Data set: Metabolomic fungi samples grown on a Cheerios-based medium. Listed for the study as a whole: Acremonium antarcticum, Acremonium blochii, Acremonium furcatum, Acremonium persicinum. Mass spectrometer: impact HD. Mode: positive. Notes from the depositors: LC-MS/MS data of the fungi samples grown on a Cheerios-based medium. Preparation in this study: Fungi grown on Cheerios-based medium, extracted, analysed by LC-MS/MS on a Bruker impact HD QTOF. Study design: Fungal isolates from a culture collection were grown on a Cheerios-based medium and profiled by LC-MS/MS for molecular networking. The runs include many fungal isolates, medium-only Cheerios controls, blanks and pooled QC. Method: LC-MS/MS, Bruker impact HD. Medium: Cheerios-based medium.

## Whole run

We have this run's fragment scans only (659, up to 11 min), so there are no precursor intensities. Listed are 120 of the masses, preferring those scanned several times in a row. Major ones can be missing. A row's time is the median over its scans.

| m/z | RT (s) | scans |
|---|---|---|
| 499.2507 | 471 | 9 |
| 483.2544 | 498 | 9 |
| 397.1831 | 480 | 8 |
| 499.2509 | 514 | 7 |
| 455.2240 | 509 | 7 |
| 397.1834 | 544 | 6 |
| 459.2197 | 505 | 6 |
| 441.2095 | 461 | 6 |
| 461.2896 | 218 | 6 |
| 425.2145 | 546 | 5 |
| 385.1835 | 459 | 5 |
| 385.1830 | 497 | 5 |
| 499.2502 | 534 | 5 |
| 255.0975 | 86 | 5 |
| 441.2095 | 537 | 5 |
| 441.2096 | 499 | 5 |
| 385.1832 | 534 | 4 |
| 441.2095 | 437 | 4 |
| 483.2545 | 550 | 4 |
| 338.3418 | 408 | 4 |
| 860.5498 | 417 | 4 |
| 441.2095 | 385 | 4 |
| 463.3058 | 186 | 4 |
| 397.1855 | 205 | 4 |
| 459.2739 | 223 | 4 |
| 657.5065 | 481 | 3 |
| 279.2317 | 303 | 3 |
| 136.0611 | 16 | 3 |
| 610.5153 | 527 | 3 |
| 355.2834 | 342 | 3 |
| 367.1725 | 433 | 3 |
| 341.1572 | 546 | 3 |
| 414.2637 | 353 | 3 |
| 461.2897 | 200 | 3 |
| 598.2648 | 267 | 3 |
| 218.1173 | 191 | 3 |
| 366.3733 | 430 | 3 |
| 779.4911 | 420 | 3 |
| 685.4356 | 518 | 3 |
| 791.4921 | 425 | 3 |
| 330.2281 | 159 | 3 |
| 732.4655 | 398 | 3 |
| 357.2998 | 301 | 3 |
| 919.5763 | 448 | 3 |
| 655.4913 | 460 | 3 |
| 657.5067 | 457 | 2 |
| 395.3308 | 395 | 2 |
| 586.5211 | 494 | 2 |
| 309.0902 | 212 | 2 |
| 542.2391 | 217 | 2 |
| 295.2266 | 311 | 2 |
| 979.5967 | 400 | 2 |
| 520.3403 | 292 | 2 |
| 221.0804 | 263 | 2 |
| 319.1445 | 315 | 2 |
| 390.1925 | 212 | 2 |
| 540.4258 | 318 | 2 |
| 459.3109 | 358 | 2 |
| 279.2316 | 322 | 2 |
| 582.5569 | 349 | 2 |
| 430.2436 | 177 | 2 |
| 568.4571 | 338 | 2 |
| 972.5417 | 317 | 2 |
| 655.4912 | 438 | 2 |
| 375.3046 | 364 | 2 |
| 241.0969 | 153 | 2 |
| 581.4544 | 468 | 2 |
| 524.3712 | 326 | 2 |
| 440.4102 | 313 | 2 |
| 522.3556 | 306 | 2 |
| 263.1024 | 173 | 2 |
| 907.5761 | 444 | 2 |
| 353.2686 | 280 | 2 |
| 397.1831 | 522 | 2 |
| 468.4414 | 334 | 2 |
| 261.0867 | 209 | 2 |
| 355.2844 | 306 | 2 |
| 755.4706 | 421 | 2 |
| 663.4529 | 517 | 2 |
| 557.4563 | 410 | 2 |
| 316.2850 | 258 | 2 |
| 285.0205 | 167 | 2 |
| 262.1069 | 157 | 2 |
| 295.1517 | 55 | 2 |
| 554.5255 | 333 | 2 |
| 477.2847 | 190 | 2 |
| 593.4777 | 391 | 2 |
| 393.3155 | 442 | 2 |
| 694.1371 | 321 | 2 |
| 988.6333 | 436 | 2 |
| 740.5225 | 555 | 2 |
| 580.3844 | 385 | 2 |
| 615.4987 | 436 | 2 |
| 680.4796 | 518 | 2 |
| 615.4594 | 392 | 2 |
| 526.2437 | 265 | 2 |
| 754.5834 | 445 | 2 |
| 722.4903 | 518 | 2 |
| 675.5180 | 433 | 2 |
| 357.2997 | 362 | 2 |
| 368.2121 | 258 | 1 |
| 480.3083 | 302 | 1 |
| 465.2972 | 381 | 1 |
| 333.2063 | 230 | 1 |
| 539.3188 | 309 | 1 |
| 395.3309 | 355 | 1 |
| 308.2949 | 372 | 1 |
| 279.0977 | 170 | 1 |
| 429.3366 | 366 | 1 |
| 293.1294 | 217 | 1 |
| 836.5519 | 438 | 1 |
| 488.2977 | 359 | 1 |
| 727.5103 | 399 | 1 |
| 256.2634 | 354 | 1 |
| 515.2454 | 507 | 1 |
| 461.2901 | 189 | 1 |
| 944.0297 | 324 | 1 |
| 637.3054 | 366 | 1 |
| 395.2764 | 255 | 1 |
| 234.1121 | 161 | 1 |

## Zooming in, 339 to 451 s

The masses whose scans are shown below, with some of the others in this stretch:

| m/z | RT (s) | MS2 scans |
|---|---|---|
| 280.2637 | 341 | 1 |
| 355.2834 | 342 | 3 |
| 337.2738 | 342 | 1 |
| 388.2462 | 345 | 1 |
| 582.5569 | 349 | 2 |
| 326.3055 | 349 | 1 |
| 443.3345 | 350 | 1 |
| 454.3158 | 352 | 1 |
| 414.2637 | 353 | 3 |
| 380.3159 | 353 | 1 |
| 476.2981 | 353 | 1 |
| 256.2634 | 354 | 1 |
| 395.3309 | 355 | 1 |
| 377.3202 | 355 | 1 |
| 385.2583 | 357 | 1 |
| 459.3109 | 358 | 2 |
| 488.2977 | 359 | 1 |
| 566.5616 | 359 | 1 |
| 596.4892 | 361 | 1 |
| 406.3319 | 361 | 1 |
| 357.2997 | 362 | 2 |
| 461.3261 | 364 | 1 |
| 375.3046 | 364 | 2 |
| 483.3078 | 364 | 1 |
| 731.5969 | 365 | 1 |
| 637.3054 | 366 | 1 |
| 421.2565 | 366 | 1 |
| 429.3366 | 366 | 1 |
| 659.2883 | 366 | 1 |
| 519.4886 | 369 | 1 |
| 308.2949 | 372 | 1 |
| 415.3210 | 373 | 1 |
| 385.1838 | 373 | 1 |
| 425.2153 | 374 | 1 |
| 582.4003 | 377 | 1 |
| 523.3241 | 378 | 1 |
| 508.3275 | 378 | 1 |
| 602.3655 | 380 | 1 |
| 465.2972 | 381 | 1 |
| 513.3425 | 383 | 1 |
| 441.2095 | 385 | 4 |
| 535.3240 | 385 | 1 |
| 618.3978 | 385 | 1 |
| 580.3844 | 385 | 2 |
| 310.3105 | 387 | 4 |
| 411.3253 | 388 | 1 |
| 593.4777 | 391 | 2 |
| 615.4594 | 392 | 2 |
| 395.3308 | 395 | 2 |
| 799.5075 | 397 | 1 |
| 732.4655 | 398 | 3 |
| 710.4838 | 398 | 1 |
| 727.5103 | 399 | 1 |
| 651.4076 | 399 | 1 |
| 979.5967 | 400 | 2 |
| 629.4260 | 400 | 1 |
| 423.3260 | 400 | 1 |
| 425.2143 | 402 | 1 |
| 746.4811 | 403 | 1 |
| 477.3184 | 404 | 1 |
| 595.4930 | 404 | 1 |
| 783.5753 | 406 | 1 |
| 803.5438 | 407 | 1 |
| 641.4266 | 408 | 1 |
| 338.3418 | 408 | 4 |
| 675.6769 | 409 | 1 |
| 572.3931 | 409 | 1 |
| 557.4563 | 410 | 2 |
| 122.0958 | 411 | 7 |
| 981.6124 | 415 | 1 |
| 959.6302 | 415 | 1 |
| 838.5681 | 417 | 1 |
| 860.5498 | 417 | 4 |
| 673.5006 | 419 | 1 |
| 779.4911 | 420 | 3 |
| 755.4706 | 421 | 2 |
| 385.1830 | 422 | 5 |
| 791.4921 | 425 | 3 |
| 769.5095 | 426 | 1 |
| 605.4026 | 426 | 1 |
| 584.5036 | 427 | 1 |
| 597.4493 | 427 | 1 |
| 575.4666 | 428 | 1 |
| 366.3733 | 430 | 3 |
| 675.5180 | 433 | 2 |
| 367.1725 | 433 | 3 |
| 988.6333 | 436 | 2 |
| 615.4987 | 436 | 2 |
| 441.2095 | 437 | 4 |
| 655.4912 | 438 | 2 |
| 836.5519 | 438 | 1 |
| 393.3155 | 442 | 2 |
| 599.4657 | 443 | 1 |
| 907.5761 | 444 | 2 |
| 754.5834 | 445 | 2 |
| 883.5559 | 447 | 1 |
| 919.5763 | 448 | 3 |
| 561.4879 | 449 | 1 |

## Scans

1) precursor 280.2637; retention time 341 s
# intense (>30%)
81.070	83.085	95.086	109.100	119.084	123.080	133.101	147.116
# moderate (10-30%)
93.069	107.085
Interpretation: Tentatively the lipid FA 18:2 amide (C18H33NO, [M+H]+). Estimated probability 0.64.
Annotated peaks:
  m/z 81.070 C6H9+ (loss of C12H25NO)
  m/z 83.085 C6H11+ (loss of C12H23NO)
  m/z 93.069 C7H9+ (loss of C11H25NO)
  m/z 95.086 C7H11+ (loss of C11H23NO)
  m/z 107.085 C8H11+ (loss of C10H23NO)
  m/z 109.100 C8H13+ (loss of C10H21NO)
  m/z 119.084 C9H11+
  m/z 133.101 C10H13+
  m/z 147.116 C11H15+

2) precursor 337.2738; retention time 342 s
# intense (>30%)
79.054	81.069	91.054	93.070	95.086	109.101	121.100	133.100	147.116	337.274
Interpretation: Tentatively the lipid MG 18:2 (C21H38O4, [M+H-H2O]+). Estimated probability 0.57.
Annotated peaks:
  m/z 79.054 C6H7+
  m/z 81.069 C6H9+
  m/z 91.054 C7H7+
  m/z 93.070 C7H9+
  m/z 95.086 C7H11+
  m/z 109.101 C8H13+
  m/z 121.100 C9H13+
  m/z 133.100 C10H13+
  m/z 147.116 C11H15+ (loss of C10H22O3)
  m/z 337.274 precursor

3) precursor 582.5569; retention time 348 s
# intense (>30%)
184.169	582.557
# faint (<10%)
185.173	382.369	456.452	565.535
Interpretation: Best ion formula, uncertain: C35H72N3O3+. This scan alone may not settle the call. Estimated probability 0.72.
Annotated peaks:
  m/z 184.169 C11H22NO+
  m/z 582.557 precursor

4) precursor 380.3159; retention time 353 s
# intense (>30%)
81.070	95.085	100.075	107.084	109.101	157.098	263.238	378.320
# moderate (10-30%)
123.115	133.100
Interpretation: Composition C23H42NO3+; not identified further.

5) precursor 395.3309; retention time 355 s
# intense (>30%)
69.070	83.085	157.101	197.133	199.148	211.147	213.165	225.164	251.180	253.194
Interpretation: Composition C28H43O+; not identified further. Estimated probability 1.00. Class: Steroids and steroid derivatives.
Annotated peaks:
  m/z 69.070 C5H9+
  m/z 83.085 C6H11+
  m/z 157.101 C12H13+
  m/z 199.148 C15H19+ (loss of C13H24O)
  m/z 211.147 C16H19+ (loss of C12H24O)
  m/z 253.194 C19H25+ (loss of C9H18O)
Candidates, with the chance of each:
  Cerevisterol, CC(C)C(C)C=CC(C)C1CCC2C3=CC(O)C4(O)CC(O)CCC4(C)C3CCC21C as [M+H-2H2O]+ (17%)
  ergosta-5,7,22,24(28)-tetraen-3beta-ol, C=C(C=CC(C)C1CCC2C3=CC=C4CC(O)CCC4(C)C3CCC21C)C(C)C as [M+H]+ (14%)
  2beta,3beta,12alpha-trihydroxyergosta-7,22-diene, CC(C)C(C)C=CC(C)C1CCC2C3=CCC4CC(O)C(O)CC4(C)C3CC(O)C21C as [M+H-2H2O]+ (6%)
  something else (63%)

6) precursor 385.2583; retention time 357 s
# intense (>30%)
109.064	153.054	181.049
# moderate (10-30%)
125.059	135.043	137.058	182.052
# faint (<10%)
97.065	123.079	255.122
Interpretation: C21H37O6+; most likely C21H36O6 as [M+H]+. No structure assigned. Estimated probability 0.92.
Annotated peaks:
  m/z 97.065 C6H9O+
  m/z 109.064 C7H9O+
  m/z 125.059 C7H9O2+
  m/z 135.043 C8H7O2+
  m/z 137.058 C8H9O2+
  m/z 153.054 C8H9O3+
  m/z 181.049 C9H9O4+
  m/z 255.122 C13H19O5+ (loss of C8H18O)
Candidates for C21H36O6 [M+H]+, with the chance of each:
  tributyl cyclohexane-1,2,3-tricarboxylate, CCCCOC(=O)C1CCCC(C(=O)OCCCC)C1C(=O)OCCCC (11%)
  tributyl cyclohexane-1,2,4-tricarboxylate, CCCCOC(=O)C1CCC(C(=O)OCCCC)C(C(=O)OCCCC)C1 (7%)
  tributyl cyclohexane-1,3,5-tricarboxylate, CCCCOC(=O)C1CC(C(=O)OCCCC)CC(C(=O)OCCCC)C1 (4%)
  tris(2-methylpropyl) cyclohexane-1,2,3-tricarboxylate, CC(C)COC(=O)C1CCCC(C(=O)OCC(C)C)C1C(=O)OCC(C)C (3%)
  something else (75%)

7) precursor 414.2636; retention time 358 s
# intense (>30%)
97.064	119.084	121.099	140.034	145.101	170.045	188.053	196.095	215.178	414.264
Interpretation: C25H36NO4+; most likely C25H35NO4 as [M+H]+. No structure assigned. Estimated probability 0.97.
Annotated peaks:
  m/z 97.064 C6H9O+
  m/z 119.084 C9H11+
  m/z 140.034 C6H6NO3+
  m/z 145.101 C11H13+
  m/z 170.045 C7H8NO4+
  m/z 215.178 C16H23+ (loss of C9H13NO4)
  m/z 414.264 precursor
Candidates for C25H35NO4 [M+H]+, with the chance of each:
  Phomasetin, CC=CC=CC1C(C)=CC2CC(C)CCC2C1(C)C(O)=C1C(=O)C(CO)N(C)C1=O (48%)
  Coniosetin, CC=CC=CC1C(C)=CC2CC(C)CCC2C1(C)C(O)=C1C(=O)C(C(C)O)N=C1O (16%)
  something else (36%)

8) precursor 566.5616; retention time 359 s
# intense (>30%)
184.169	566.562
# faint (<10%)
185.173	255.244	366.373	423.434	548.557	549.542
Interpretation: Tentative formulas, best first: C35H72N3O2+ 0.10. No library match.

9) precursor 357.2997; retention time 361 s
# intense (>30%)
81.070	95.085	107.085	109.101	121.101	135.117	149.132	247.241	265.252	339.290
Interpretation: Tentative: MG 18:1 (C21H40O4, [M+H]+). Class: monoacylglycerol.
Annotated peaks:
  m/z 81.070 C6H9+
  m/z 95.085 C7H11+
  m/z 107.085 C8H11+
  m/z 109.101 C8H13+
  m/z 121.101 C9H13+
  m/z 135.117 C10H15+
  m/z 149.132 C11H17+
  m/z 247.241 C18H31+
  m/z 265.252 C18H33O+ (loss of C3H8O3)

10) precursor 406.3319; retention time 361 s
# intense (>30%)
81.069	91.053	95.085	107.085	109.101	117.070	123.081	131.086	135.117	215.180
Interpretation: Composition C25H44NO3+; not identified further. Estimated probability 0.97.
Annotated peaks:
  m/z 81.069 C6H9+
  m/z 91.053 C7H7+
  m/z 95.085 C7H11+
  m/z 107.085 C8H11+
  m/z 109.101 C8H13+
  m/z 117.070 C9H9+
  m/z 131.086 C10H11+
  m/z 135.117 C10H15+

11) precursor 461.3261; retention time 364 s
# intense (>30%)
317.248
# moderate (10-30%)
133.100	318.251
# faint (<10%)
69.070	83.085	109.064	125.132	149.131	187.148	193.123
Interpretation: Low-mass fragments fit 133.100 C10H13+, 125.132 C9H17+, 83.085 C6H11+, 69.070 C5H9+. No formula scored well. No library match.

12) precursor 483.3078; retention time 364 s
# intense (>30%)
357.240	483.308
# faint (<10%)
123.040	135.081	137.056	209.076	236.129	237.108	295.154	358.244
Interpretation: Best ion formula, uncertain: C30H43O5+. This scan alone may not settle the call. Estimated probability 0.51.
Annotated peaks:
  m/z 357.240 C23H33O3+ (loss of C7H10O2)
  m/z 483.308 precursor

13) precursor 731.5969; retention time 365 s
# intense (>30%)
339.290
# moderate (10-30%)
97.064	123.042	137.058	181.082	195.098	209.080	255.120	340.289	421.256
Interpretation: Low-mass fragments fit 97.064 C6H9O+. No formula scored well. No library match.

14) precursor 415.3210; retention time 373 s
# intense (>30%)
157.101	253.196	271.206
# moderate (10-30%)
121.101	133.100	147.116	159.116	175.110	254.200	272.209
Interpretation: diosgenin, C27H42O3, [M+H]+, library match (level 2). SMILES CC1CCC2(OC1)OC1CC3C4CC=C5CC(O)CCC5(C)C4CCC3(C)C1C2C. (Lipids and lipid-like molecules / Prenol lipids).
Annotated peaks:
  m/z 121.101 C9H13+
  m/z 133.100 C10H13+
  m/z 147.116 C11H15+
  m/z 157.101 C12H13+
  m/z 159.116 C12H15+
  m/z 175.110 C12H15O+
  m/z 271.206 C19H27O+ (loss of C8H16O2)

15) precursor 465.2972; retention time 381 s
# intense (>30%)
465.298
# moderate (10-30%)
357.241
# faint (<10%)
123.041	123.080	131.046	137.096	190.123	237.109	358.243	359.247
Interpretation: Best ion formula, uncertain: C28H42NaO4+. Estimated probability 0.68.
Annotated peaks:
  m/z 131.046 C7H8NaO+
  m/z 357.241 C23H33O3+ (loss of C5H9NaO)
  m/z 465.298 precursor

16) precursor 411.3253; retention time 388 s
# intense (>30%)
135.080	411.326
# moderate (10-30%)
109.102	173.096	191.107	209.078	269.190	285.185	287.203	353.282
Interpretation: Composition C28H43O2+; not identified further. Estimated probability 0.98.
Annotated peaks:
  m/z 109.102 C8H13+
  m/z 135.080 C9H11O+
  m/z 173.096 C12H13O+
  m/z 191.107 C12H15O2+
  m/z 269.190 C19H25O+ (loss of C9H18O)
  m/z 353.282 C25H37O+ (loss of C3H6O)
  m/z 411.326 precursor

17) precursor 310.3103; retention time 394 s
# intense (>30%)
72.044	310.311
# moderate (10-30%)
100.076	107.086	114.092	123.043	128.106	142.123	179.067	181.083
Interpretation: Low-mass fragments fit 100.076 C5H10NO+, 72.044 C3H6NO+. No formula scored well. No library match.

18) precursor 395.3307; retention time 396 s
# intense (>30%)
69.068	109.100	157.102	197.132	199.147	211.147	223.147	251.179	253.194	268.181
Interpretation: Composition C28H43O+; not identified further. Estimated probability 1.00. Class: Steroids and steroid derivatives.
Annotated peaks:
  m/z 109.100 C8H13+
  m/z 197.132 C15H17+ (loss of C13H26O)
  m/z 199.147 C15H19+ (loss of C13H24O)
  m/z 211.147 C16H19+ (loss of C12H24O)
  m/z 223.147 C17H19+ (loss of C11H24O)
  m/z 251.179 C19H23+ (loss of C9H20O)
  m/z 253.194 C19H25+ (loss of C9H18O)
  m/z 268.181 C19H24O+•
Candidates, with the chance of each:
  Cerevisterol, CC(C)C(C)C=CC(C)C1CCC2C3=CC(O)C4(O)CC(O)CCC4(C)C3CCC21C as [M+H-2H2O]+ (15%)
  ergosta-5,7,22,24(28)-tetraen-3beta-ol, C=C(C=CC(C)C1CCC2C3=CC=C4CC(O)CCC4(C)C3CCC21C)C(C)C as [M+H]+ (14%)
  2beta,3beta,12alpha-trihydroxyergosta-7,22-diene, CC(C)C(C)C=CC(C)C1CCC2C3=CCC4CC(O)C(O)CC4(C)C3CC(O)C21C as [M+H-2H2O]+ (6%)
  something else (65%)

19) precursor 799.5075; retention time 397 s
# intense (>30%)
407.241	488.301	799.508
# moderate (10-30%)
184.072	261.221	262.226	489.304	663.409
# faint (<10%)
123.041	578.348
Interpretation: No formula scored well. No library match.

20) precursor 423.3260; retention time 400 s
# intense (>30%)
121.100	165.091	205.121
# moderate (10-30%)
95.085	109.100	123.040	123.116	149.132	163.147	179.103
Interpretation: Best ion formula, uncertain: C29H43O2+. Estimated probability 0.84. Class: Prenol lipids.
Annotated peaks:
  m/z 95.085 C7H11+
  m/z 109.100 C8H13+
  m/z 121.100 C9H13+
  m/z 123.116 C9H15+
  m/z 149.132 C11H17+
  m/z 163.147 C12H19+
  m/z 165.091 C10H13O2+
  m/z 205.121 C13H17O2+
Candidates, with the chance of each:
  Vatiquinone, CC(C)=CCCC(C)=CCCC(C)=CCCC(C)(O)CCC1=C(C)C(=O)C(C)=C(C)C1=O as [M+H-H2O]+ (25%)
  CC(C)=CCCC(C)=CC=CC(C)=CCCC1(C)CCc2c(C)c(O)c(C)c(C)c2O1 as [M+H]+ (11%)
  something else (64%)

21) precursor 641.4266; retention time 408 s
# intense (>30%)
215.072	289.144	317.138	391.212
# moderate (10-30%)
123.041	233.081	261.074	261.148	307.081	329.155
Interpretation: Best ion formula, uncertain: C35H61O10+. This ion alone may not settle the call.

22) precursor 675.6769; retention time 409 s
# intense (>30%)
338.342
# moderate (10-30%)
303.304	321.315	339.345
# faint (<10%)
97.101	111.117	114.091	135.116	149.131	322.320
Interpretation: Composition C44H87N2O2+; not identified further.

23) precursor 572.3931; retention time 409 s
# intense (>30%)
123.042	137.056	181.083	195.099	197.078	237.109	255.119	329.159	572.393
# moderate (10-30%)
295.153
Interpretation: No formula scored well. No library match.

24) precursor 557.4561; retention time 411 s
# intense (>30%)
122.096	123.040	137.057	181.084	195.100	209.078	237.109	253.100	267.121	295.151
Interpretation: Composition C36H61O4+; not identified further. This scan alone may not settle the call. Some main peaks are unassigned, so the spectrum may be mixed.

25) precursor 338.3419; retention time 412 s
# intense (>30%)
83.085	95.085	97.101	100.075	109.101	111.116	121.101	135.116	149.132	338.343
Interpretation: Lipid FA 22:1 amide (C22H43NO, [M+H]+), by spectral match. (fatty acid amide).
Annotated peaks:
  m/z 83.085 C6H11+
  m/z 95.085 C7H11+
  m/z 97.101 C7H13+
  m/z 100.075 C5H10NO+
  m/z 109.101 C8H13+
  m/z 111.116 C8H15+
  m/z 121.101 C9H13+
  m/z 135.116 C10H15+
  m/z 149.132 C11H17+
  m/z 338.343 precursor

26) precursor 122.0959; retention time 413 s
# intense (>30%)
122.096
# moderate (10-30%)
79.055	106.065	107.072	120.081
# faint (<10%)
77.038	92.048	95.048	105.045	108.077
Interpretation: C8H12N+; most likely C8H11N as [M+H]+. No structure assigned. Estimated probability 0.89.
Annotated peaks:
  m/z 77.038 C6H5+ (loss of C2H7N)
  m/z 79.055 C6H7+ (loss of C2H5N)
  m/z 92.048 C6H6N+ (loss of C2H6)
  m/z 106.065 C7H8N+ (loss of CH4)
  m/z 107.072 C7H9N+•
  m/z 122.096 precursor
Candidates for C8H11N [M+H]+, with the chance of each:
  2,4,6-Trimethylpyridine, Cc1cc(C)nc(C)c1 (21%)
  3,5-Xylidine, Cc1cc(C)cc(N)c1 (4%)
  2,3-Xylidine, Cc1cccc(N)c1C (3%)
  2,4-Dimethylaniline, Cc1ccc(N)c(C)c1 (3%)
  something else (69%)

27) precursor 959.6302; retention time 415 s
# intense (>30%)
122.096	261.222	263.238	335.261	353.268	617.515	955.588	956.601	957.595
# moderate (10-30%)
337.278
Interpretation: Low-mass fragments fit 122.096 C8H12N+. No formula scored well. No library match.

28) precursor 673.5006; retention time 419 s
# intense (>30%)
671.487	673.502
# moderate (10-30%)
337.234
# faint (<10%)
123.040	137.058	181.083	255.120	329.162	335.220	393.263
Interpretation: Best ion formula, uncertain: C39H70NaO7+.

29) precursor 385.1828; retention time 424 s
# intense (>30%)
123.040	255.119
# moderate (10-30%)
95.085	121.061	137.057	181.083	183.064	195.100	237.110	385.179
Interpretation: Best ion formula, uncertain: C17H30NaO8+. Estimated probability 0.60.
Annotated peaks:
  m/z 95.085 C7H11+
  m/z 137.057 C6H10NaO2+
  m/z 181.083 C8H14NaO3+
  m/z 183.064 C9H11O4+
  m/z 255.119 C11H20NaO5+ (loss of C6H10O3)
  m/z 385.179 precursor

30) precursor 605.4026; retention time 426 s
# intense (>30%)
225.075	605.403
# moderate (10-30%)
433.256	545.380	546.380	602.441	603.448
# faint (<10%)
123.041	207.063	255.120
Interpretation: Best ion formula, uncertain: C33H58NaO8+. Estimated probability 0.58.
Annotated peaks:
  m/z 207.063 C9H12NaO4+
  m/z 225.075 C11H13O5+
  m/z 255.120 C11H20NaO5+
  m/z 433.256 C23H38NaO6+ (loss of C10H20O2)
  m/z 545.380 C31H54NaO6+ (loss of C2H4O2)
  m/z 605.403 precursor

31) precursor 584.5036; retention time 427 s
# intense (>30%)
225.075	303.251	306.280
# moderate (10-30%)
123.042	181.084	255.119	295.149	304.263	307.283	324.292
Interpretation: Best ion formula, uncertain: C38H66NO3+. This scan alone may not settle the call. Some main peaks are unassigned, so the spectrum may be mixed.

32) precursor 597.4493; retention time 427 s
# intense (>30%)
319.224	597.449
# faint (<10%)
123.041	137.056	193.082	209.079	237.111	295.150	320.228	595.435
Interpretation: Best ion formula, uncertain: C36H62NaO5+. Estimated probability 0.52.
Annotated peaks:
  m/z 237.111 C13H17O4+
  m/z 597.449 precursor
Candidates for C36H62O5 [M+Na]+, with the chance of each:
  CCC=CCC=CCC(O)CCCCCCCCC(=O)OC(CC=CCC=CCC)CCCCCCCCC(=O)O (10%)
  something else (90%)

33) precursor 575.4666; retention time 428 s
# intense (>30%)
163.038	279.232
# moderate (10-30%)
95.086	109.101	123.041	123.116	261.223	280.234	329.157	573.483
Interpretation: Low-mass fragments fit 123.116 C9H15+, 109.101 C8H13+. No formula scored well. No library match.

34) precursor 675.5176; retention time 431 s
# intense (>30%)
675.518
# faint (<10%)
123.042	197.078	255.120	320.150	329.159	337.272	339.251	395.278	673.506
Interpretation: No formula scored well. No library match.

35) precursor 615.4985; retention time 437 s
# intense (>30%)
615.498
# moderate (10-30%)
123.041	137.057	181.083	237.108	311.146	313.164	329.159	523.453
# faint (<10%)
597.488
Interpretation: Best ion formula, uncertain: C39H67O5+.

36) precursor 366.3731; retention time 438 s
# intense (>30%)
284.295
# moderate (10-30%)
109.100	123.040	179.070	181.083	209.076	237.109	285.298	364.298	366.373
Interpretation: Best ion formula, uncertain: C24H48NO+.

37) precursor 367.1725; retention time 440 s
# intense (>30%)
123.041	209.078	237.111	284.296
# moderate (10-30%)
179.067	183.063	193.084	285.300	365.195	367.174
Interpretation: Best ion formula, uncertain: C17H28NaO7+. This scan alone may not settle the call. Estimated probability 0.69.
Annotated peaks:
  m/z 179.067 C8H12NaO3+ (loss of C9H16O4)
  m/z 193.084 C11H13O3+
  m/z 209.078 C9H14NaO4+ (loss of C8H14O3)
  m/z 237.111 C13H17O4+
  m/z 367.174 precursor

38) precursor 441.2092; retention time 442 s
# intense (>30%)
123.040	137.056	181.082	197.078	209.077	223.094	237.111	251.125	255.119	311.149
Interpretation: C20H34NaO9+; most likely C20H34O9 as [M+Na]+. No structure assigned. This scan alone may not settle the call. Estimated probability 0.80.
Annotated peaks:
  m/z 181.082 C8H14NaO3+
  m/z 197.078 C8H14NaO4+
  m/z 209.077 C9H14NaO4+
  m/z 223.094 C10H16NaO4+
  m/z 237.111 C13H17O4+
  m/z 251.125 C12H20NaO4+ (loss of C8H14O5)
  m/z 255.119 C11H20NaO5+ (loss of C9H14O4)

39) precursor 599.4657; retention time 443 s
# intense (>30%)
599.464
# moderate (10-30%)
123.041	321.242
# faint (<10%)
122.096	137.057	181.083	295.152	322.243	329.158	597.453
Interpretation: Best ion formula, uncertain: C36H64NaO5+. This scan alone may not settle the call. Estimated probability 0.54.
Annotated peaks:
  m/z 137.057 C6H10NaO2+
  m/z 181.083 C8H14NaO3+
  m/z 295.152 C16H23O5+
  m/z 321.242 C20H33O3+
  m/z 599.464 precursor

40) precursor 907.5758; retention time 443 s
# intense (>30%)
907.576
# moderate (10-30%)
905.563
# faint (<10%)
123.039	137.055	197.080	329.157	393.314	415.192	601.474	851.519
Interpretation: Best ion formula, uncertain: C48H84NaO14+. This scan alone may not settle the call.

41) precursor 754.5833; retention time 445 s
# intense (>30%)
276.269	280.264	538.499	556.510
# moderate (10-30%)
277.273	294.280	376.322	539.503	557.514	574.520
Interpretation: Best ion formula, uncertain: C43H80NO9+. This scan alone may not settle the call.

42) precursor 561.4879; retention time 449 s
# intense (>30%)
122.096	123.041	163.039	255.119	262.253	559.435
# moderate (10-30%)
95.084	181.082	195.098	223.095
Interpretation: Best ion formula, uncertain: C36H65O4+.

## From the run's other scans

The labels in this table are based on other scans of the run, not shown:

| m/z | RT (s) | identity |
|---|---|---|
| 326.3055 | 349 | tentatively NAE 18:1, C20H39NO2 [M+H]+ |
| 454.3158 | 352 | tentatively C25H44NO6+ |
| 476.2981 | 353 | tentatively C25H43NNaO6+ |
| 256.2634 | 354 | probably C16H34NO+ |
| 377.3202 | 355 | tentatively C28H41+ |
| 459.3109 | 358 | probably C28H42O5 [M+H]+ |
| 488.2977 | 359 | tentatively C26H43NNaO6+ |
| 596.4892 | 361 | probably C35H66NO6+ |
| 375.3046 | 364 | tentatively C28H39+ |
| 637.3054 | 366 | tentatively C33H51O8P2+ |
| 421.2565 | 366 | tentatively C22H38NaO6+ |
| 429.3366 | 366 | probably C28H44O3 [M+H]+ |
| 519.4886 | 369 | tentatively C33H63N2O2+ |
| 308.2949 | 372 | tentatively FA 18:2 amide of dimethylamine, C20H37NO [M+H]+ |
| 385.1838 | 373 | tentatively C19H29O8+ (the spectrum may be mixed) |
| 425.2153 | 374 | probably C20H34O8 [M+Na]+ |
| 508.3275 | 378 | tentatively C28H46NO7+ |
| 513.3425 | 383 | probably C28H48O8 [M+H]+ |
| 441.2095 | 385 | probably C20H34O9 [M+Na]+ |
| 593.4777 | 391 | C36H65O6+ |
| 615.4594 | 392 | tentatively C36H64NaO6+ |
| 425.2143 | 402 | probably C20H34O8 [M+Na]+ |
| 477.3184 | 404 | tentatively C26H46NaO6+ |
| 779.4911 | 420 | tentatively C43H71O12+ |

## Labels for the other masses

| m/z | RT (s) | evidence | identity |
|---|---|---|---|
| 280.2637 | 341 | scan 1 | tentatively FA 18:2 amide, C18H33NO [M+H]+ |
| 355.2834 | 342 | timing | probably [M+H]+ of the molecule that gives 337.2738 (tentatively MG 18:2) |
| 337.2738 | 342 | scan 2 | tentatively MG 18:2, C21H38O4 [M+H-H2O]+ |
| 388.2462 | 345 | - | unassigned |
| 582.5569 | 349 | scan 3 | tentatively C35H72N3O3+ |
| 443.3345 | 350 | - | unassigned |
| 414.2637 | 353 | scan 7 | probably C25H35NO4 [M+H]+ |
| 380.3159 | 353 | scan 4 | probably C23H42NO3+ |
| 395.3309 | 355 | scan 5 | C28H43O+ |
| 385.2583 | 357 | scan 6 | probably C21H36O6 [M+H]+ |
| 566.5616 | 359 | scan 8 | unassigned |
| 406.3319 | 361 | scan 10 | C25H44NO3+ |
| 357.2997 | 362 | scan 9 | tentatively MG 18:1 or an isomer, C21H40O4 [M+H]+ |
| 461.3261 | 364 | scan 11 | unassigned |
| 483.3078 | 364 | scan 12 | tentatively C30H43O5+ |
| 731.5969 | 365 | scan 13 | unassigned |
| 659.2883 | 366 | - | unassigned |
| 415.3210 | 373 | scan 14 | putatively diosgenin, C27H42O3 [M+H]+ |
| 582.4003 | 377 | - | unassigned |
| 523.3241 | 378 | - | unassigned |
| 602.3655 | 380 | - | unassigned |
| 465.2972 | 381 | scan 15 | tentatively C28H42NaO4+ |
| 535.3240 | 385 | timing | probably [M+Na]+ of the molecule that gives 513.3425 (C28H48O8) |
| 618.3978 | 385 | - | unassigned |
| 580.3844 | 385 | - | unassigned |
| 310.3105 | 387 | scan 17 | unassigned |
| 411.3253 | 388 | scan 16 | C28H43O2+ |
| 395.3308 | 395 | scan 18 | C28H43O+ |
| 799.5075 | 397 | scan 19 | unassigned |
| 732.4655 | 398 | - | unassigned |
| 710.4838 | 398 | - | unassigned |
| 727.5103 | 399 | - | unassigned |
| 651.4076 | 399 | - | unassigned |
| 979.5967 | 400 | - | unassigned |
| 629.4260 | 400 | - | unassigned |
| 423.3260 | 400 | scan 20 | tentatively C29H43O2+ |
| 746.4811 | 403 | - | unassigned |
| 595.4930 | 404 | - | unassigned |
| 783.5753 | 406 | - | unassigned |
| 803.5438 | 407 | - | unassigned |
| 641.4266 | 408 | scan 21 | tentatively C35H61O10+ |
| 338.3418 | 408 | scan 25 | putatively FA 22:1 amide, C22H43NO [M+H]+, usually a lab contaminant |
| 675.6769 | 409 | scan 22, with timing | probably [2M+H]+ of the molecule that gives 338.3418 (putatively FA 22:1 amide), usually a lab contaminant |
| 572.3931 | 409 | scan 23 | unassigned |
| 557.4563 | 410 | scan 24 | probably C36H61O4+ (the spectrum may be mixed) |
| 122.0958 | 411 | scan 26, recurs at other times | probably C8H11N [M+H]+ (perhaps background, or a peak's tail) |
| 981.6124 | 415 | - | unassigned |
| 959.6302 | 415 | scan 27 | unassigned |
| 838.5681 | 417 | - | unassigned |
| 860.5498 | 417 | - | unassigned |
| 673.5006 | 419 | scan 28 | tentatively C39H70NaO7+ |
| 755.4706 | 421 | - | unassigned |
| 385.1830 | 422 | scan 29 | tentatively C17H30NaO8+ |
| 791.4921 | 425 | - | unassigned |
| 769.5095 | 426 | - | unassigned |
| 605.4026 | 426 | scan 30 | tentatively C33H58NaO8+ |
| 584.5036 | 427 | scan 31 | tentatively C38H66NO3+ (the spectrum may be mixed) |
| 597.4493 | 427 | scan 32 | tentatively C36H62NaO5+ |
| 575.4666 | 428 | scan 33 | unassigned |
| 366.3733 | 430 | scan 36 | tentatively C24H48NO+ |
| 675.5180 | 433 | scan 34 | unassigned |
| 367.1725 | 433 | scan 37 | tentatively C17H28NaO7+ |
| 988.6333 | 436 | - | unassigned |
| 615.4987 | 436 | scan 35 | tentatively C39H67O5+ |
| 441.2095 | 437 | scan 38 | probably C20H34O9 [M+Na]+ |
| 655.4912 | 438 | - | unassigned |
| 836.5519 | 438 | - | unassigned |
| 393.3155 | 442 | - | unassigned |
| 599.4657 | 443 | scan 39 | tentatively C36H64NaO5+ |
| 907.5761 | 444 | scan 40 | tentatively C48H84NaO14+ |
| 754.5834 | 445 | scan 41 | tentatively C43H80NO9+ |
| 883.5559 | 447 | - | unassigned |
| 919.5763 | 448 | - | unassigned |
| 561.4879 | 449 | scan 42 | tentatively C36H65O4+ |

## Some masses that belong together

- At 342 s, 2 masses probably come from one molecule, tentatively MG 18:2 (C21H38O4): 337.2738 [M+H-H2O]+ and 355.2834 [M+H]+.
- At 383 s, 2 masses probably come from one molecule, C28H48O8: 513.3425 [M+H]+ and 535.3240 [M+Na]+.
- At 408 s, 2 masses probably come from one molecule, putatively FA 22:1 amide (C22H43NO), usually a lab contaminant: 338.3418 [M+H]+ and 675.6769 [2M+H]+.